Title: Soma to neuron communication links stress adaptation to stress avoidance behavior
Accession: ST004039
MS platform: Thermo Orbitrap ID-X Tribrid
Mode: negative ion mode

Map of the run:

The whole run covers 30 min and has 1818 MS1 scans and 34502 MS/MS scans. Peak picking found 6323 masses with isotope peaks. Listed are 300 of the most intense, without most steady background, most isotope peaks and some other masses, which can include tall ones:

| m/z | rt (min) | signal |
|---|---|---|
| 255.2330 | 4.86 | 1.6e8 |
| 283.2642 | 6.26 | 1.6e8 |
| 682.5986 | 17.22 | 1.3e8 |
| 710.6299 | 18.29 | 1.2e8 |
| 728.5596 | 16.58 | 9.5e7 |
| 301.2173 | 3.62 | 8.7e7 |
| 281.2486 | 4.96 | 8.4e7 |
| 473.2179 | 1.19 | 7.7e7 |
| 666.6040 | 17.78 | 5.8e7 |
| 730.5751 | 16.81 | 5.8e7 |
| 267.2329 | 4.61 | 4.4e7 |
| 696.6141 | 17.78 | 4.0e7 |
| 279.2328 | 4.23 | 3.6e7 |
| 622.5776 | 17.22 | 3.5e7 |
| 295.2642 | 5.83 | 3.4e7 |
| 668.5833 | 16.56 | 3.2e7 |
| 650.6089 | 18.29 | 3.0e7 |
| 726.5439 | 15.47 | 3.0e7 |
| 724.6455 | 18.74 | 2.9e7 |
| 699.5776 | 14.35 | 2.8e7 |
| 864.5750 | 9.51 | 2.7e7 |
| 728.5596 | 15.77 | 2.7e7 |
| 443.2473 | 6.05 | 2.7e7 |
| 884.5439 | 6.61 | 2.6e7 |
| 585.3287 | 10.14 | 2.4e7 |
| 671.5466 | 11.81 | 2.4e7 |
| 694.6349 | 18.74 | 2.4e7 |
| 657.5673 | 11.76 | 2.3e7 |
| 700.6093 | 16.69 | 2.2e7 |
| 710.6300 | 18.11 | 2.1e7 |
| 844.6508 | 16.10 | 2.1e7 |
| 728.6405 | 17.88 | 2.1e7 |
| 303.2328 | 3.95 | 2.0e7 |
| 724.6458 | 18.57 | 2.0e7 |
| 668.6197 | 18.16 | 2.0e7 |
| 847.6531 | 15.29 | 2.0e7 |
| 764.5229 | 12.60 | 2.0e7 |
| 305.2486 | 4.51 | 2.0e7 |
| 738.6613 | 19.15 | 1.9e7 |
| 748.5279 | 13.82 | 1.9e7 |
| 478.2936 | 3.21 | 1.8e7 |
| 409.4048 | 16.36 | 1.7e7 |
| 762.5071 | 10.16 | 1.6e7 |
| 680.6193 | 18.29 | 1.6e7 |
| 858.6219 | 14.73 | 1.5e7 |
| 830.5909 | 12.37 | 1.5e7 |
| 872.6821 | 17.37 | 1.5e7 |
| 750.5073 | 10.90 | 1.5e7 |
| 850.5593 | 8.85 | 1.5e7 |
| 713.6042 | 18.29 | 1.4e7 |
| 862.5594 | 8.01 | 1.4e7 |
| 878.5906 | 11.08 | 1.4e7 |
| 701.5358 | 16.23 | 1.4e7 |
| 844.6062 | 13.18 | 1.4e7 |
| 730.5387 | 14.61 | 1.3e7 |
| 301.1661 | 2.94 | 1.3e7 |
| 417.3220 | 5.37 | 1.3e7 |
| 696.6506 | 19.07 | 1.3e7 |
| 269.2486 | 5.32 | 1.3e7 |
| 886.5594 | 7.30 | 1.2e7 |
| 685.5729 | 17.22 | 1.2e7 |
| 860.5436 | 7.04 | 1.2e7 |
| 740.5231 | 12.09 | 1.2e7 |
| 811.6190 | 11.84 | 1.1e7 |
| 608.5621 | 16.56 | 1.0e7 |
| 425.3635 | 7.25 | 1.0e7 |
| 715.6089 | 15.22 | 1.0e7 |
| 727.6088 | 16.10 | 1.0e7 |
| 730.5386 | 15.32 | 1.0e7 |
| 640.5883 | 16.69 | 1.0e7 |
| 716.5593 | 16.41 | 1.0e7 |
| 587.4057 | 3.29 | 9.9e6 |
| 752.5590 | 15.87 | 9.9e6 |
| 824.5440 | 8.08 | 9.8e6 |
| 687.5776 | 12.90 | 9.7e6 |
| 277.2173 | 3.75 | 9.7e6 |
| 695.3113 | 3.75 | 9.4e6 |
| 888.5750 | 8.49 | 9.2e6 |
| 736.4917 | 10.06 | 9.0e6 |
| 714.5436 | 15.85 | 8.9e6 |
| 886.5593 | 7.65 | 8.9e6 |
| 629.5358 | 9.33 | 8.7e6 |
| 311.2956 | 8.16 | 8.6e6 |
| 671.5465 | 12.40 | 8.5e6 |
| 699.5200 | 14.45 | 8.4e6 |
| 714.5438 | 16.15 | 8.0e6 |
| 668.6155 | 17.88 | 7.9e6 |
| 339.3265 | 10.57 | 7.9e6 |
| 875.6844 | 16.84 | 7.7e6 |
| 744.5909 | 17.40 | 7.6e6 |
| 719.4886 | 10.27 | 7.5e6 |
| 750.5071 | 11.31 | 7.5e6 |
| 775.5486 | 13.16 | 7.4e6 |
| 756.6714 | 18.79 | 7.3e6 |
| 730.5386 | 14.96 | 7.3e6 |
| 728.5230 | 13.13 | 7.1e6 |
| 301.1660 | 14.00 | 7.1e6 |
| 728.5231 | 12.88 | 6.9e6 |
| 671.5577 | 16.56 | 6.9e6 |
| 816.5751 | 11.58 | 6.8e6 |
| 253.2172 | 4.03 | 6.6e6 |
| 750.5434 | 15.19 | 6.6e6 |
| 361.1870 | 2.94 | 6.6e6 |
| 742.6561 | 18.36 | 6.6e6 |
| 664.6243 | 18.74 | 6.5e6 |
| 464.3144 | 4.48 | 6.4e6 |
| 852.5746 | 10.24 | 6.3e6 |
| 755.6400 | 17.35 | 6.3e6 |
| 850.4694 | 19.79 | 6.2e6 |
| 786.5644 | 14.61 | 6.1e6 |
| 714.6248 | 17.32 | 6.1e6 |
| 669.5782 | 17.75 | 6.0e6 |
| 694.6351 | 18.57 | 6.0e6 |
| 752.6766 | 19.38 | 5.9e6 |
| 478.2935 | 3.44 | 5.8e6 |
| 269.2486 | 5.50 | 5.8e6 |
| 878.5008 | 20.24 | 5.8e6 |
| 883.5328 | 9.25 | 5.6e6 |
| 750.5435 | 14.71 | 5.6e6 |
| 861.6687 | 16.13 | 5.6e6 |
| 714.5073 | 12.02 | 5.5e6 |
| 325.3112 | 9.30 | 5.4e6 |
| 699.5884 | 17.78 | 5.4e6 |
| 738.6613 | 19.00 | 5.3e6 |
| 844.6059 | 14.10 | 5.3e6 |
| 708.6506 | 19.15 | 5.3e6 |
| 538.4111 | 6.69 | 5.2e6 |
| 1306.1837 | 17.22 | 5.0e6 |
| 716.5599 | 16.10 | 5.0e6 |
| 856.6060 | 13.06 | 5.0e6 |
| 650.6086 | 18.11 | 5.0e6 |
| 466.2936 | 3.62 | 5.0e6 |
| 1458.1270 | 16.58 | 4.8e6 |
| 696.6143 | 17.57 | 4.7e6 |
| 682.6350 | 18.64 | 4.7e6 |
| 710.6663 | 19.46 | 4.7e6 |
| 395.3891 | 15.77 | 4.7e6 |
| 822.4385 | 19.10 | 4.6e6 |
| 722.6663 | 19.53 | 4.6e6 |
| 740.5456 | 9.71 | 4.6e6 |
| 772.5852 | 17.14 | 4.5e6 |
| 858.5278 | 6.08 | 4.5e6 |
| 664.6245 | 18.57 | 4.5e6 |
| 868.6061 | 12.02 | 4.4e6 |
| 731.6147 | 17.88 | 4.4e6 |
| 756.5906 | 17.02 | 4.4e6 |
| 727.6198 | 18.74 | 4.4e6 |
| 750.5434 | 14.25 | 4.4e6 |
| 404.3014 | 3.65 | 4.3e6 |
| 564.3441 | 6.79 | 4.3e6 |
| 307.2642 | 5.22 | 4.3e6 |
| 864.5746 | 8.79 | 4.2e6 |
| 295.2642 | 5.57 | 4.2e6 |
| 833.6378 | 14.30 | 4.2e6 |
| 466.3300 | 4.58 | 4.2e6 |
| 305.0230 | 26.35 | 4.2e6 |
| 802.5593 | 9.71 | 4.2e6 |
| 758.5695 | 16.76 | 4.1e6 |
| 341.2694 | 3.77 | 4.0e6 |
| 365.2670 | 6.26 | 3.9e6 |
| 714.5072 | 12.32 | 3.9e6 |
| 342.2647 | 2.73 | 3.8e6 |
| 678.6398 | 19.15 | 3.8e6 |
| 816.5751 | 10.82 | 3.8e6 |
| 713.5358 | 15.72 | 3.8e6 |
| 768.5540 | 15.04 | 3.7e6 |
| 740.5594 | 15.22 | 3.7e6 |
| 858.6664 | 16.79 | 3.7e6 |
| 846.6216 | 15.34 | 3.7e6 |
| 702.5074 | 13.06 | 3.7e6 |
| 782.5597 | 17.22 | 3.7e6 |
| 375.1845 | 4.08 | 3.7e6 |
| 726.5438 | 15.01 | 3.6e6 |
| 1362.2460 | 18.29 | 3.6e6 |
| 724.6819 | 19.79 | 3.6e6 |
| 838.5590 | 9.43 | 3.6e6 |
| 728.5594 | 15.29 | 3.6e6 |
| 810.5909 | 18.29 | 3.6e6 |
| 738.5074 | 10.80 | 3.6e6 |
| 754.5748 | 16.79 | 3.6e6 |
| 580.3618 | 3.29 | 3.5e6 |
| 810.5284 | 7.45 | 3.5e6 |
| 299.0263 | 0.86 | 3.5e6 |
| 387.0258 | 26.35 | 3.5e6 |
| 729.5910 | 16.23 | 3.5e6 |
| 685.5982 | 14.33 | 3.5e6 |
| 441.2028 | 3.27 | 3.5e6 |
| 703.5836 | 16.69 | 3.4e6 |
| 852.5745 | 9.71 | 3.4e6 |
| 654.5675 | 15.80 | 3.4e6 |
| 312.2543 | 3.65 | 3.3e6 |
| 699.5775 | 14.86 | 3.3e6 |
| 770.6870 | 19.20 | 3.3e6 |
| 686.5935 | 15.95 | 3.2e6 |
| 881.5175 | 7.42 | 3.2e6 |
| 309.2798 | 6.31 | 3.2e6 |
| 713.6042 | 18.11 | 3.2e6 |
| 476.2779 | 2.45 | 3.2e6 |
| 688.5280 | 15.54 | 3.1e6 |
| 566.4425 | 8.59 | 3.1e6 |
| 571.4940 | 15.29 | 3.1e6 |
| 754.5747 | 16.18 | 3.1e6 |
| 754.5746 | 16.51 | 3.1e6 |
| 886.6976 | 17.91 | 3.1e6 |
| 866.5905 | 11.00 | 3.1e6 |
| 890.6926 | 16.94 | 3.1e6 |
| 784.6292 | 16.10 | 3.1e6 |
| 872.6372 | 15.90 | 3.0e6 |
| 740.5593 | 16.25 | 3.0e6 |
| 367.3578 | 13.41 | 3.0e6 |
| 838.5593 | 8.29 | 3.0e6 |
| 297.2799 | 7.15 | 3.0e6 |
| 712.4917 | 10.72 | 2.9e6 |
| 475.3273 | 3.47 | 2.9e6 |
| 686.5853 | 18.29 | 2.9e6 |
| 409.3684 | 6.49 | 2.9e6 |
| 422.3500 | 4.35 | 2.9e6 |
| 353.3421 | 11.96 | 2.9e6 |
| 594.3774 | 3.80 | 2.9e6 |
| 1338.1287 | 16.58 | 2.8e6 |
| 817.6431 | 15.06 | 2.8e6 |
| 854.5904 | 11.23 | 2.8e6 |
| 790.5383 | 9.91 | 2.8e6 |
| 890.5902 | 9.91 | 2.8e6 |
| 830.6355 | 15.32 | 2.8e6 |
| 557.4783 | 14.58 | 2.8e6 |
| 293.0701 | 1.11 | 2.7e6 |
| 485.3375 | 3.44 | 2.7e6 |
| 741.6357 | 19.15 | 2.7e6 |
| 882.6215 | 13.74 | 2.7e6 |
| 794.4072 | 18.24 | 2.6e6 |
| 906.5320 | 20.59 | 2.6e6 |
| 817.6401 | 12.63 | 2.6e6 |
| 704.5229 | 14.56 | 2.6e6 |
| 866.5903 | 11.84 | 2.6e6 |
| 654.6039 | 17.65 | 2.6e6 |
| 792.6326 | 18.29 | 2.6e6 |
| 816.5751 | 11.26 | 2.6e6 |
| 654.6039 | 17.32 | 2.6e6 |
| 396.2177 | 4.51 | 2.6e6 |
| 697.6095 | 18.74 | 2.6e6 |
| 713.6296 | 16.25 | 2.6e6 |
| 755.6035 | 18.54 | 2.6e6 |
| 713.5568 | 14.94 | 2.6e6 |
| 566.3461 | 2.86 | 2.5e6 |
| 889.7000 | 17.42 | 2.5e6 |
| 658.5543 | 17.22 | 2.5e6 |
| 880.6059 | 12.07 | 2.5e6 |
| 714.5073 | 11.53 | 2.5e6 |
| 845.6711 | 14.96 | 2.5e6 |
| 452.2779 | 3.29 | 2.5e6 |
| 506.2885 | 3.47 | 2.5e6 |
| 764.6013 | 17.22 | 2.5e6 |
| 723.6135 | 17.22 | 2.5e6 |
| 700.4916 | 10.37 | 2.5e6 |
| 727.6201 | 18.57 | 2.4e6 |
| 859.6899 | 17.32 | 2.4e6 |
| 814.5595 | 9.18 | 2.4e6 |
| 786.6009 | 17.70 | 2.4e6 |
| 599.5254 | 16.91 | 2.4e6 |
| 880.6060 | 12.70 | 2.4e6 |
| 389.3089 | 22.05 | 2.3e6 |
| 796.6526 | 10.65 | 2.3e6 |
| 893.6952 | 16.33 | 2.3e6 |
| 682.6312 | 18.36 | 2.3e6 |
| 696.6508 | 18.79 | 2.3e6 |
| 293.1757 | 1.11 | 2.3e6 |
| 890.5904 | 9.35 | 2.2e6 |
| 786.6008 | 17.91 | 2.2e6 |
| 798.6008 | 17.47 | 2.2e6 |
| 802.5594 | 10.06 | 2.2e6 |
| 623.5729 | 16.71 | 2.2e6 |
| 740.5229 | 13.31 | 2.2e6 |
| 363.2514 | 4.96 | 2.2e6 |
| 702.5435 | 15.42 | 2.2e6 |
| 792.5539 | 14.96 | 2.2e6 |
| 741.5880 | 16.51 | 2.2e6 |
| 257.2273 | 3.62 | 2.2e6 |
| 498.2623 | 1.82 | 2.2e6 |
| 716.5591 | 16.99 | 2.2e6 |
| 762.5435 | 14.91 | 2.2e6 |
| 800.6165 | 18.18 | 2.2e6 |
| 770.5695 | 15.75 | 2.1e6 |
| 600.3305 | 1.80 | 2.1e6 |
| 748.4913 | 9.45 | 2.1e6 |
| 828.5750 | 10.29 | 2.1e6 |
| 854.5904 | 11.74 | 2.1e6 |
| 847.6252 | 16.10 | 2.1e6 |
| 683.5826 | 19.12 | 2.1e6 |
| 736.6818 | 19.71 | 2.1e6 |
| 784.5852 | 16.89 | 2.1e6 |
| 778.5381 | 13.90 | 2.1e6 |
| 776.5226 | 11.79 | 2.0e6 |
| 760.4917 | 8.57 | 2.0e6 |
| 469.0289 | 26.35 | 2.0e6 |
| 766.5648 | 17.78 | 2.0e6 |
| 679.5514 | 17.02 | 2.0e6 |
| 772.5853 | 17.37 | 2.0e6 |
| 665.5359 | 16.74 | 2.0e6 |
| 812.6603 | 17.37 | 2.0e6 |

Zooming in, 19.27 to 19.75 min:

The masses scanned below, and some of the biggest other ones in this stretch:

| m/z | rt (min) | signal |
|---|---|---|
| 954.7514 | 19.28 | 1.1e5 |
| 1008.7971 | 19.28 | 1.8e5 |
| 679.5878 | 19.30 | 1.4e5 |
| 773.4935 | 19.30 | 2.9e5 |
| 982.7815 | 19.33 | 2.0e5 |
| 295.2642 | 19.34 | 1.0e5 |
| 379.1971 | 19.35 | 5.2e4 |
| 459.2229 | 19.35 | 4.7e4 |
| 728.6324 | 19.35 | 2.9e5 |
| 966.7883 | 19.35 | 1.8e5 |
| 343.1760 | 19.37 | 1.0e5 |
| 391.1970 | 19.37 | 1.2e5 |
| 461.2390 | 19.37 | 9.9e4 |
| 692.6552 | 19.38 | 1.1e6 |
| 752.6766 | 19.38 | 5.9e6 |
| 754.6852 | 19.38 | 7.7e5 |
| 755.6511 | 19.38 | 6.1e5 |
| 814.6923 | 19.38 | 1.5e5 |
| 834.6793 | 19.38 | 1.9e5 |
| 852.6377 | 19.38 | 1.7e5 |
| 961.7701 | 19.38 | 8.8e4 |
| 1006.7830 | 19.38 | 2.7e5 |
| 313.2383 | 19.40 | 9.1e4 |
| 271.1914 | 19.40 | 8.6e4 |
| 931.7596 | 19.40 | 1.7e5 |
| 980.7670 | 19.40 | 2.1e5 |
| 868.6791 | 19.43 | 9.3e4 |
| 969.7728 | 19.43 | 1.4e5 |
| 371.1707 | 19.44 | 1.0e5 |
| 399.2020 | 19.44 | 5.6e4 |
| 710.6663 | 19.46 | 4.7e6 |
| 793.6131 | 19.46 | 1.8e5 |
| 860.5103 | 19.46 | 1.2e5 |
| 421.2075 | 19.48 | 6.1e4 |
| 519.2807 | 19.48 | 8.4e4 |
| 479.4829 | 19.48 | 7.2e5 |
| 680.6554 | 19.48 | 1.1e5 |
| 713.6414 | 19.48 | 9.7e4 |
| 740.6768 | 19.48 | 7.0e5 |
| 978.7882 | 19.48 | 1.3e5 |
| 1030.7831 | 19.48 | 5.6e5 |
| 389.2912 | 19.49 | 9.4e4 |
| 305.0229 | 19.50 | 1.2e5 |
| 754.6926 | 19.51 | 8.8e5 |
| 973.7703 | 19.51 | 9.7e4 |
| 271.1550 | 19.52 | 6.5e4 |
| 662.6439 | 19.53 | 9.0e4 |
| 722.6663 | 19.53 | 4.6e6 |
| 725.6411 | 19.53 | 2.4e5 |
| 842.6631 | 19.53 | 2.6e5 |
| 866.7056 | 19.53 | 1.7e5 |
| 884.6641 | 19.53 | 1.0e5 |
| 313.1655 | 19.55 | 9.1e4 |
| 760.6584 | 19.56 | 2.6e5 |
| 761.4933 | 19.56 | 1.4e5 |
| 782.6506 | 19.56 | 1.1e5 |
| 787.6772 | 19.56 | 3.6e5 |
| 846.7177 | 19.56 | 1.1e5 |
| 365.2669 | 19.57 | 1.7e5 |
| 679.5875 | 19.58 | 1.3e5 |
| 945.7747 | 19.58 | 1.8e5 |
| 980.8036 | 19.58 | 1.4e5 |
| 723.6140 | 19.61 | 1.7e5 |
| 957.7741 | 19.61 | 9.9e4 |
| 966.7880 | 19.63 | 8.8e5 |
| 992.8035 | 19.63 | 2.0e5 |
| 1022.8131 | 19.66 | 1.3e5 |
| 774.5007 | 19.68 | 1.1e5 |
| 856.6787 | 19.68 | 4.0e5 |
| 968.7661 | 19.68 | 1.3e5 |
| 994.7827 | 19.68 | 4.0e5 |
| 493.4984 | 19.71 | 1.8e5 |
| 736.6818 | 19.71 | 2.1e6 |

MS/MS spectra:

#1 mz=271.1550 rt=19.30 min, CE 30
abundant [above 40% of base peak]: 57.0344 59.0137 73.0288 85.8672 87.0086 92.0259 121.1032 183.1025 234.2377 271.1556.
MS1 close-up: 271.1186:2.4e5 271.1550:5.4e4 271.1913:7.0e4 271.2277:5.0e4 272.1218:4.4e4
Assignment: Best ion formula, uncertain: C14H23O5-. The spectrum may be mixed.
Assigned peaks:
- 57.0344 = C3H5O-
- 59.0137 = C2H3O2-
- 73.0288 = C3H5O2-
- 87.0086 = C3H3O3-
- 92.0259 = C6H4O-•
- 121.1032 = C9H13-
- 183.1025 = C10H15O3- (loss of C4H8O2)
- 271.1556 = precursor

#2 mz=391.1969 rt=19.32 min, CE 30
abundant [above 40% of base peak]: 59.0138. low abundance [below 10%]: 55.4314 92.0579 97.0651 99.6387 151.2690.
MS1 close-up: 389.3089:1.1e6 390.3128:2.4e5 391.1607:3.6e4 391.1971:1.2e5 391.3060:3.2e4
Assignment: The ion is C18H31O9-. The spectrum may be mixed.
Assigned peaks:
- 59.0138 = C2H3O2-
- 97.0651 = C6H9O-

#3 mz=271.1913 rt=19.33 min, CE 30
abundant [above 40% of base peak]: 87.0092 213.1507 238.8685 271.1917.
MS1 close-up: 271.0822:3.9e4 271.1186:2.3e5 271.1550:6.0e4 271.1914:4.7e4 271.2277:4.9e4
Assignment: The ion is C15H27O4-. A better scan would help confirm this. The spectrum may be mixed.
Assigned peaks:
- 87.0092 = C3H3O3-
- 271.1917 = precursor

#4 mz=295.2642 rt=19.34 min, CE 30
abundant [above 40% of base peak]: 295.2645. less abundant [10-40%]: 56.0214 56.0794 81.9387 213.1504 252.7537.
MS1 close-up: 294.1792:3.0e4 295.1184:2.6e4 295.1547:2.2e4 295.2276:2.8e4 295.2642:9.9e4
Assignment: The ion is C19H35O2-. May be an in-source fragment.

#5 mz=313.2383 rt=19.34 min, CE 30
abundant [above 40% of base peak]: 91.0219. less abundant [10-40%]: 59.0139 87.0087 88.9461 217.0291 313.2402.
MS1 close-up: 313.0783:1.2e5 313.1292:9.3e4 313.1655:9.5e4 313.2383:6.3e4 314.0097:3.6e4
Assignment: Best ion formula, uncertain: C18H33O4-. Much of the strong signal is not assigned to this ion. The spectrum may be mixed.

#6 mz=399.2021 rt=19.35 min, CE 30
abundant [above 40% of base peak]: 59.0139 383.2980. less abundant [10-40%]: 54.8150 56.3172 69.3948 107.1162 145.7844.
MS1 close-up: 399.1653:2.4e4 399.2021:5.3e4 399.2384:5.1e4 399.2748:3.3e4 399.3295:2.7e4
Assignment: Best ion formula, uncertain: C20H31O8-. Much of the strong signal is not assigned to this ion. The spectrum may be mixed.

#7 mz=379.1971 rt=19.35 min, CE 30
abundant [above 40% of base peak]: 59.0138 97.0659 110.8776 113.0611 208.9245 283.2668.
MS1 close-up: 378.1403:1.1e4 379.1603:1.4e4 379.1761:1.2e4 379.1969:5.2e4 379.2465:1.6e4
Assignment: Best ion formula, uncertain: C17H31O9-. Another ion of the same compound would help confirm this. The spectrum may be mixed.
Assigned peaks:
- 59.0138 = C2H3O2-
- 97.0659 = C6H9O-
- 113.0611 = C6H9O2-

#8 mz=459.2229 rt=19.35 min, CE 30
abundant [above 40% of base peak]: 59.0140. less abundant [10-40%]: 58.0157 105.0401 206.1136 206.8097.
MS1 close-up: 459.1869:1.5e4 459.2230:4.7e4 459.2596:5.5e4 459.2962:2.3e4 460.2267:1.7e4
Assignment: Best ion formula, uncertain: C22H35O10-. Another ion of the same compound would help confirm this. Much of the strong signal is not assigned to this ion. The spectrum may be mixed.

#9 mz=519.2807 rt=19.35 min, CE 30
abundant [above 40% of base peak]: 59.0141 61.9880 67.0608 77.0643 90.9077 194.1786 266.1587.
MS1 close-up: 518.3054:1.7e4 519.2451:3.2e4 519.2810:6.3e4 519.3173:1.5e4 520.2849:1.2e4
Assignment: Best ion formula, uncertain: C25H43O11-. Another ion of the same compound would help confirm this. Much of the strong signal is not assigned to this ion.

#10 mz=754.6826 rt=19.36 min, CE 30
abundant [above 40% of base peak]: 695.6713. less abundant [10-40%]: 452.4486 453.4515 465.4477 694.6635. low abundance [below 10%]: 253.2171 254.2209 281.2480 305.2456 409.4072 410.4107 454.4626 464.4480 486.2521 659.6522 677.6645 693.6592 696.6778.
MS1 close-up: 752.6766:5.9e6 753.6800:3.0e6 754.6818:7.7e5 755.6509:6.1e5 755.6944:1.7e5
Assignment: Best ion formula, uncertain: C46H90NO6-. The selected precursor is its M+2 isotope peak.

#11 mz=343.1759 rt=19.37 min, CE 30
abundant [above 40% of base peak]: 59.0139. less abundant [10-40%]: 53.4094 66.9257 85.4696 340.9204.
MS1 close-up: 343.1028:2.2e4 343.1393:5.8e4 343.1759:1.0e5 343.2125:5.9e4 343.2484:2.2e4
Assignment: The ion is C17H27O7-. Much of the strong signal is not assigned to this ion. The spectrum may be mixed.

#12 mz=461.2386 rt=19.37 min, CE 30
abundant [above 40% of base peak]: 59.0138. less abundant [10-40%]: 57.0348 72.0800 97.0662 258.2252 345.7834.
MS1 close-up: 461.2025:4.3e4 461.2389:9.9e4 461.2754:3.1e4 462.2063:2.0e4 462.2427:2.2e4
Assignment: Best ion formula, uncertain: C22H37O10-.
Assigned peaks:
- 57.0348 = C3H5O-
- 59.0138 = C2H3O2-
- 97.0662 = C6H9O-

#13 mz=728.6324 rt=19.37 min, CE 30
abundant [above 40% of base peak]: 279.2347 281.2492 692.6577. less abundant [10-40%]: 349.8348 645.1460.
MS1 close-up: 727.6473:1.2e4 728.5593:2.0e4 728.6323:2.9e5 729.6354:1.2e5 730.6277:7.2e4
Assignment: Likely the lipid Cer 44:1;O3 (C44H87NO4, [M+Cl]-). Another ion of the same compound would help confirm this.
Assigned peaks:
- 281.2492 = C18H33O2-
- 692.6577 = C44H86NO4- (loss of HCl)

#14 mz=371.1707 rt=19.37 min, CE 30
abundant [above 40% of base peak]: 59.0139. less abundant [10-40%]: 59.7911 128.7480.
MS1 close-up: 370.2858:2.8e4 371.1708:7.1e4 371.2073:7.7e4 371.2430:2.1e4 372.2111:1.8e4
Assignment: The ion is C18H27O8-. A better scan would help confirm this. The spectrum may be mixed.
Assigned peaks:
- 59.0139 = C2H3O2-

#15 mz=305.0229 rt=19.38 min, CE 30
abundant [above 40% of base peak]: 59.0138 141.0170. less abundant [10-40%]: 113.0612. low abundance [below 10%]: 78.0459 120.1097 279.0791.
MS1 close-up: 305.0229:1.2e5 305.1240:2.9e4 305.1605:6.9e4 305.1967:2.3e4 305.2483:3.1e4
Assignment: Likely salt cluster ion: C8H12O8Na3-. The spectrum may be mixed.

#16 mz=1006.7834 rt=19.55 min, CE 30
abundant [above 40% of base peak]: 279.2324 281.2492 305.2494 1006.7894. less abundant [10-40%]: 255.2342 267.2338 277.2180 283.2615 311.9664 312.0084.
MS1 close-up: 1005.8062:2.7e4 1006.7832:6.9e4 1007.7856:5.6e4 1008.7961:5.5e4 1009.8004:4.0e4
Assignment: Best ion formula, uncertain: C59H109NO9P-.
Assigned peaks:
- 267.2338 = C17H31O2-
- 277.2180 = C18H29O2-
- 279.2324 = C18H31O2-
- 281.2492 = C18H33O2-
- 305.2494 = C20H33O2-
- 1006.7894 = precursor

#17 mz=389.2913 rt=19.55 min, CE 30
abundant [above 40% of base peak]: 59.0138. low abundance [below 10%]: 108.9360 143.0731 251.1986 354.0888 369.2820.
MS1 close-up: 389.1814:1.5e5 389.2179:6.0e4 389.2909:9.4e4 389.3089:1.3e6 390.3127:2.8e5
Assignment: The ion is C21H41O6-. A better scan would help confirm this. The spectrum may be mixed.
Assigned peaks:
- 59.0138 = C2H3O2-

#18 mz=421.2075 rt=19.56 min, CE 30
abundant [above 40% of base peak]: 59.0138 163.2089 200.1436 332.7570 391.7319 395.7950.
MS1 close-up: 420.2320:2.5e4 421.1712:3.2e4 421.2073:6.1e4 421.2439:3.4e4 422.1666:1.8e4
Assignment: Best ion formula, uncertain: C19H33O10-. A better scan would help confirm this. Much of the strong signal is not assigned to this ion. The spectrum may be mixed.

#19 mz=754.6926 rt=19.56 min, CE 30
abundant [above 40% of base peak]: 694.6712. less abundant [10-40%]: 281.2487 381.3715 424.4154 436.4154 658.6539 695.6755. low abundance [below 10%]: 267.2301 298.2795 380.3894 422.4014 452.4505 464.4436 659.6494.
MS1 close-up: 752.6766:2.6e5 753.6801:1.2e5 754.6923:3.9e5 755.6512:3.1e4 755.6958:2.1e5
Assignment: Tentatively the lipid Cer 44:0;O3 (C44H89NO4, [M+CH3COO]-).
Assigned peaks:
- 281.2487 = C18H33O2-
- 380.3894 = C25H50NO-
- 422.4014 = C27H52NO2-
- 424.4154 = C27H54NO2-
- 436.4154 = C28H54NO2-
- 694.6712 = C44H88NO4- (loss of C2H4O2)

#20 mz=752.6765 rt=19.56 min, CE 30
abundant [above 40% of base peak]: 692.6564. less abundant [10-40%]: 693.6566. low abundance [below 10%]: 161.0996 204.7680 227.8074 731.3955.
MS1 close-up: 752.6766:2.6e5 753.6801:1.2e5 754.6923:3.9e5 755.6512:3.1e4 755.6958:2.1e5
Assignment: Likely the lipid Cer 44:1;O3 (C44H87NO4, [M+CH3COO]-).
Assigned peaks:
- 692.6564 = C44H86NO4- (loss of C2H4O2)

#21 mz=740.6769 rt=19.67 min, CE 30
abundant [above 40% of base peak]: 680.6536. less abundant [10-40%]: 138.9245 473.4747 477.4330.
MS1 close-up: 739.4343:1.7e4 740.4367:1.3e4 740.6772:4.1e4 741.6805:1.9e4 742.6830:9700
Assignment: Appears at about the same time as scan 19, and the two masses fit one molecule, C44H89NO4, as [M+CH3COO]- there and [M+HCOO]- here. So this ion is probably C45H90NO6-.

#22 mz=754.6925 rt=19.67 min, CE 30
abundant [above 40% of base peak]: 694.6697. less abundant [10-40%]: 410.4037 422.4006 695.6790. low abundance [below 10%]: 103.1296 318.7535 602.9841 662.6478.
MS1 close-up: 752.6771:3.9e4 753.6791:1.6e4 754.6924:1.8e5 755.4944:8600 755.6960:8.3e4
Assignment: The ion is C46H92NO6-.

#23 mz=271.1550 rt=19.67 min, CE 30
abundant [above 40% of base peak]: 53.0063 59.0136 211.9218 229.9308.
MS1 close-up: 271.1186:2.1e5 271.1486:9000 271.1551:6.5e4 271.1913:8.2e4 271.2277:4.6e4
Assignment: Best ion formula, uncertain: C14H23O5-. The spectrum may be mixed.

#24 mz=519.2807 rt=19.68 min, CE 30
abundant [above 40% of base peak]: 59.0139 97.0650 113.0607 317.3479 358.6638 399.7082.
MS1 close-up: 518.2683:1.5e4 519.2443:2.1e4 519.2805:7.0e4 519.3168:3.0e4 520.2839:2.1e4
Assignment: Best ion formula, uncertain: C25H43O11-. Another ion of the same compound would help confirm this.
Assigned peaks:
- 59.0139 = C2H3O2-
- 97.0650 = C6H9O-
- 113.0607 = C6H9O2-

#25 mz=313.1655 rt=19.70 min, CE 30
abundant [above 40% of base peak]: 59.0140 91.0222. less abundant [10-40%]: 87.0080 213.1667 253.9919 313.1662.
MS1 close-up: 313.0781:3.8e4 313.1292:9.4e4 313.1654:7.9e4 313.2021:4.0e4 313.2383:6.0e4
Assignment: Best ion formula, uncertain: C16H25O6-. The spectrum may be mixed.
Assigned peaks:
- 59.0140 = C2H3O2-
- 87.0080 = C3H3O3-
- 313.1662 = precursor

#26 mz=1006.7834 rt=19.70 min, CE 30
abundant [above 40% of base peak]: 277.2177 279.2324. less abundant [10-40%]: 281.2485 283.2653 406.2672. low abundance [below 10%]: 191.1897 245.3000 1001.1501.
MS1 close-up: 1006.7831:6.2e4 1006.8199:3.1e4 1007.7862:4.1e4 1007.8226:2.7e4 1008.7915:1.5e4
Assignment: C59H109NO9P-; most likely C59H110NO9P as [M-H]-. No structure assigned. Class: Glycerophospholipids.
Assigned peaks:
- 277.2177 = C18H29O2-
- 279.2324 = C18H31O2-
- 281.2485 = C18H33O2-

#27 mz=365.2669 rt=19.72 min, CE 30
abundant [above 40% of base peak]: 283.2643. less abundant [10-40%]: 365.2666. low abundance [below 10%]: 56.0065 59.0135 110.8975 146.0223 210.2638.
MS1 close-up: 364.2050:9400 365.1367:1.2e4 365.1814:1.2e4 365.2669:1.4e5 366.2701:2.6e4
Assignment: Best ion formula, uncertain: C20H38NaO4-. Another ion of the same compound would help confirm this.
Assigned peaks:
- 59.0135 = C2H3O2-
- 283.2643 = C18H35O2- (loss of C2H3NaO2)
- 365.2666 = precursor

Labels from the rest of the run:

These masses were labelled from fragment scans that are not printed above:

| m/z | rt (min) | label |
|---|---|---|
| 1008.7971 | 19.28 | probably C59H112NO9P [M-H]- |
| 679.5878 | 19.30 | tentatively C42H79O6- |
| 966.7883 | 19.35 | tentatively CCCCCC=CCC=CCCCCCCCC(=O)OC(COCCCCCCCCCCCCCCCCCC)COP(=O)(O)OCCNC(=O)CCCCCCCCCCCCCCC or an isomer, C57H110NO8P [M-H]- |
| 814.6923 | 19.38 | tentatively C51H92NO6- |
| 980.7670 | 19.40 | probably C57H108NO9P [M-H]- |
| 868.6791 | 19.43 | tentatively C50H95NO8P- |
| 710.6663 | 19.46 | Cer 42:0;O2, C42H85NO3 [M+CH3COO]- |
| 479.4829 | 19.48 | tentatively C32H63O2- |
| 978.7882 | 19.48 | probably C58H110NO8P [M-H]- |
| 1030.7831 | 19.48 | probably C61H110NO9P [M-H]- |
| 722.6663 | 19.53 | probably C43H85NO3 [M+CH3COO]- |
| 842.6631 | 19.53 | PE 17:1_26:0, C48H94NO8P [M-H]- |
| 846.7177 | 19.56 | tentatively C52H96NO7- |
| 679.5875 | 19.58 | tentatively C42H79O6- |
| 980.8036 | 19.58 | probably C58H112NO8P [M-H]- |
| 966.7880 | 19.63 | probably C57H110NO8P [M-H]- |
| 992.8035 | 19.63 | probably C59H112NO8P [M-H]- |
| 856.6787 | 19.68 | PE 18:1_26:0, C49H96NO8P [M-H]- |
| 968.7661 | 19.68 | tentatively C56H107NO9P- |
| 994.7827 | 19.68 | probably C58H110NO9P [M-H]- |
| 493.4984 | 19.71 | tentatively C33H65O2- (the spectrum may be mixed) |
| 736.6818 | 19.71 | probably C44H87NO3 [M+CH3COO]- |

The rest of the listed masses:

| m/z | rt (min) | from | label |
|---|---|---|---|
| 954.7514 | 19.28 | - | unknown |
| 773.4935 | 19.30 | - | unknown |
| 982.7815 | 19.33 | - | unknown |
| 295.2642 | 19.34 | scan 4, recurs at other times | probably C19H35O2- (perhaps background, or a peak's tail) |
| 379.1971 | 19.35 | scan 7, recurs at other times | tentatively C17H31O9- (the spectrum may be mixed) (perhaps background, or a peak's tail) |
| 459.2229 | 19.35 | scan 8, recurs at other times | tentatively C22H35O10- (the spectrum may be mixed) (perhaps background, or a peak's tail) |
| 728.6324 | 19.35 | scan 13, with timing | probably [M+Cl]- of the molecule that gives 752.6766 (likely Cer 44:1;O3) |
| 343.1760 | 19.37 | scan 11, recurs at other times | probably C17H27O7- (the spectrum may be mixed) (perhaps background, or a peak's tail) |
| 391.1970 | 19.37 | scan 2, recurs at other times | C18H31O9- (the spectrum may be mixed) (perhaps background, or a peak's tail) |
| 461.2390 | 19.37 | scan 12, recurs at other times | tentatively C22H37O10- (perhaps background, or a peak's tail) |
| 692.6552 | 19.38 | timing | probably [M-H]- of the molecule that gives 752.6766 (likely Cer 44:1;O3) |
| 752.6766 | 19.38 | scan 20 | likely Cer 44:1;O3, C44H87NO4 [M+CH3COO]- |
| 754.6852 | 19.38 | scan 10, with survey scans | probably an isotope peak of 752.6766 |
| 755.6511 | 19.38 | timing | probably [M+NO3]- of the molecule that gives 752.6766 (likely Cer 44:1;O3) |
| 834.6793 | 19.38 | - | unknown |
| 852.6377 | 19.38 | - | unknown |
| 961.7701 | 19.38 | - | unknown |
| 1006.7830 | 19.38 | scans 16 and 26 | probably C59H110NO9P [M-H]- |
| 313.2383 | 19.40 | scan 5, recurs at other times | tentatively C18H33O4- (the spectrum may be mixed) (perhaps background, or a peak's tail) |
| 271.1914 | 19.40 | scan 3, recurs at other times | probably C15H27O4- (the spectrum may be mixed) (perhaps background, or a peak's tail) |
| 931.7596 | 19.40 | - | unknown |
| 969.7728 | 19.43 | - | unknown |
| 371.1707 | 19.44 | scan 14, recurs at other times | probably C18H27O8- (the spectrum may be mixed) (perhaps background, or a peak's tail) |
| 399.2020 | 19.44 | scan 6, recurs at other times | tentatively C20H31O8- (the spectrum may be mixed) (perhaps background, or a peak's tail) |
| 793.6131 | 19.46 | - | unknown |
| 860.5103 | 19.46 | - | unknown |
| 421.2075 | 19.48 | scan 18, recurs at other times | tentatively C19H33O10- (the spectrum may be mixed) (perhaps background, or a peak's tail) |
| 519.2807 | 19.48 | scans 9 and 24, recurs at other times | tentatively C25H43O11- (the spectrum may be mixed) (perhaps background, or a peak's tail) |
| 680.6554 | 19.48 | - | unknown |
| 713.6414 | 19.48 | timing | probably [M+NO3]- of the molecule that gives 710.6663 (Cer 42:0;O2) |
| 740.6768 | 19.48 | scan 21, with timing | probably [M+HCOO]- of the molecule that gives 754.6926 (tentatively Cer 44:0;O3) |
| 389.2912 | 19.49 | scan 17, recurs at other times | probably C21H41O6- (the spectrum may be mixed) (perhaps background, or a peak's tail) |
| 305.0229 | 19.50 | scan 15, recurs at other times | probably a salt cluster ion (perhaps background, or a peak's tail) |
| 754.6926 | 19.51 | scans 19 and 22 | tentatively Cer 44:0;O3, C44H89NO4 [M+CH3COO]- |
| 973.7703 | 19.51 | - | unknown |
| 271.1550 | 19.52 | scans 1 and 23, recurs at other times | tentatively C14H23O5- (the spectrum may be mixed) (perhaps background, or a peak's tail) |
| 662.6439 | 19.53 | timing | probably [M-H]- of the molecule that gives 722.6663 (C43H85NO3) |
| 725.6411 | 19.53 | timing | probably [M+NO3]- of the molecule that gives 722.6663 (C43H85NO3) |
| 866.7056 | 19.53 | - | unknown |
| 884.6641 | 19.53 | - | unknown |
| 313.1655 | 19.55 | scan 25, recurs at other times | tentatively C16H25O6- (the spectrum may be mixed) (perhaps background, or a peak's tail) |
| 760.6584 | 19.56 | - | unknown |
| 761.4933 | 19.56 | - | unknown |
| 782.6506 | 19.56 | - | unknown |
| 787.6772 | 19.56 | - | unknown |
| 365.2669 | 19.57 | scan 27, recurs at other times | tentatively C20H38NaO4- (perhaps background, or a peak's tail) |
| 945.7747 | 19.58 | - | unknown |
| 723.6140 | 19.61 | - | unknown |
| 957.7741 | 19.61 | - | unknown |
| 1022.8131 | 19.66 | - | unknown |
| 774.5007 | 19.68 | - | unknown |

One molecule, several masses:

- At 19.38 min, 4 masses probably come from one molecule, likely Cer 44:1;O3 (C44H87NO4): 752.6766 [M+CH3COO]-, 692.6552 [M-H]-, 728.6324 [M+Cl]- and 755.6511 [M+NO3]-.
- At 19.46 min, 2 masses probably come from one molecule, Cer 42:0;O2 (C42H85NO3): 710.6663 [M+CH3COO]- and 713.6414 [M+NO3]-.
- At 19.51 min, 2 masses probably come from one molecule, tentatively Cer 44:0;O3 (C44H89NO4): 754.6926 [M+CH3COO]- and 740.6768 [M+HCOO]-.
- At 19.53 min, 3 masses probably come from one molecule, C43H85NO3: 722.6663 [M+CH3COO]-, 662.6439 [M-H]- and 725.6411 [M+NO3]-.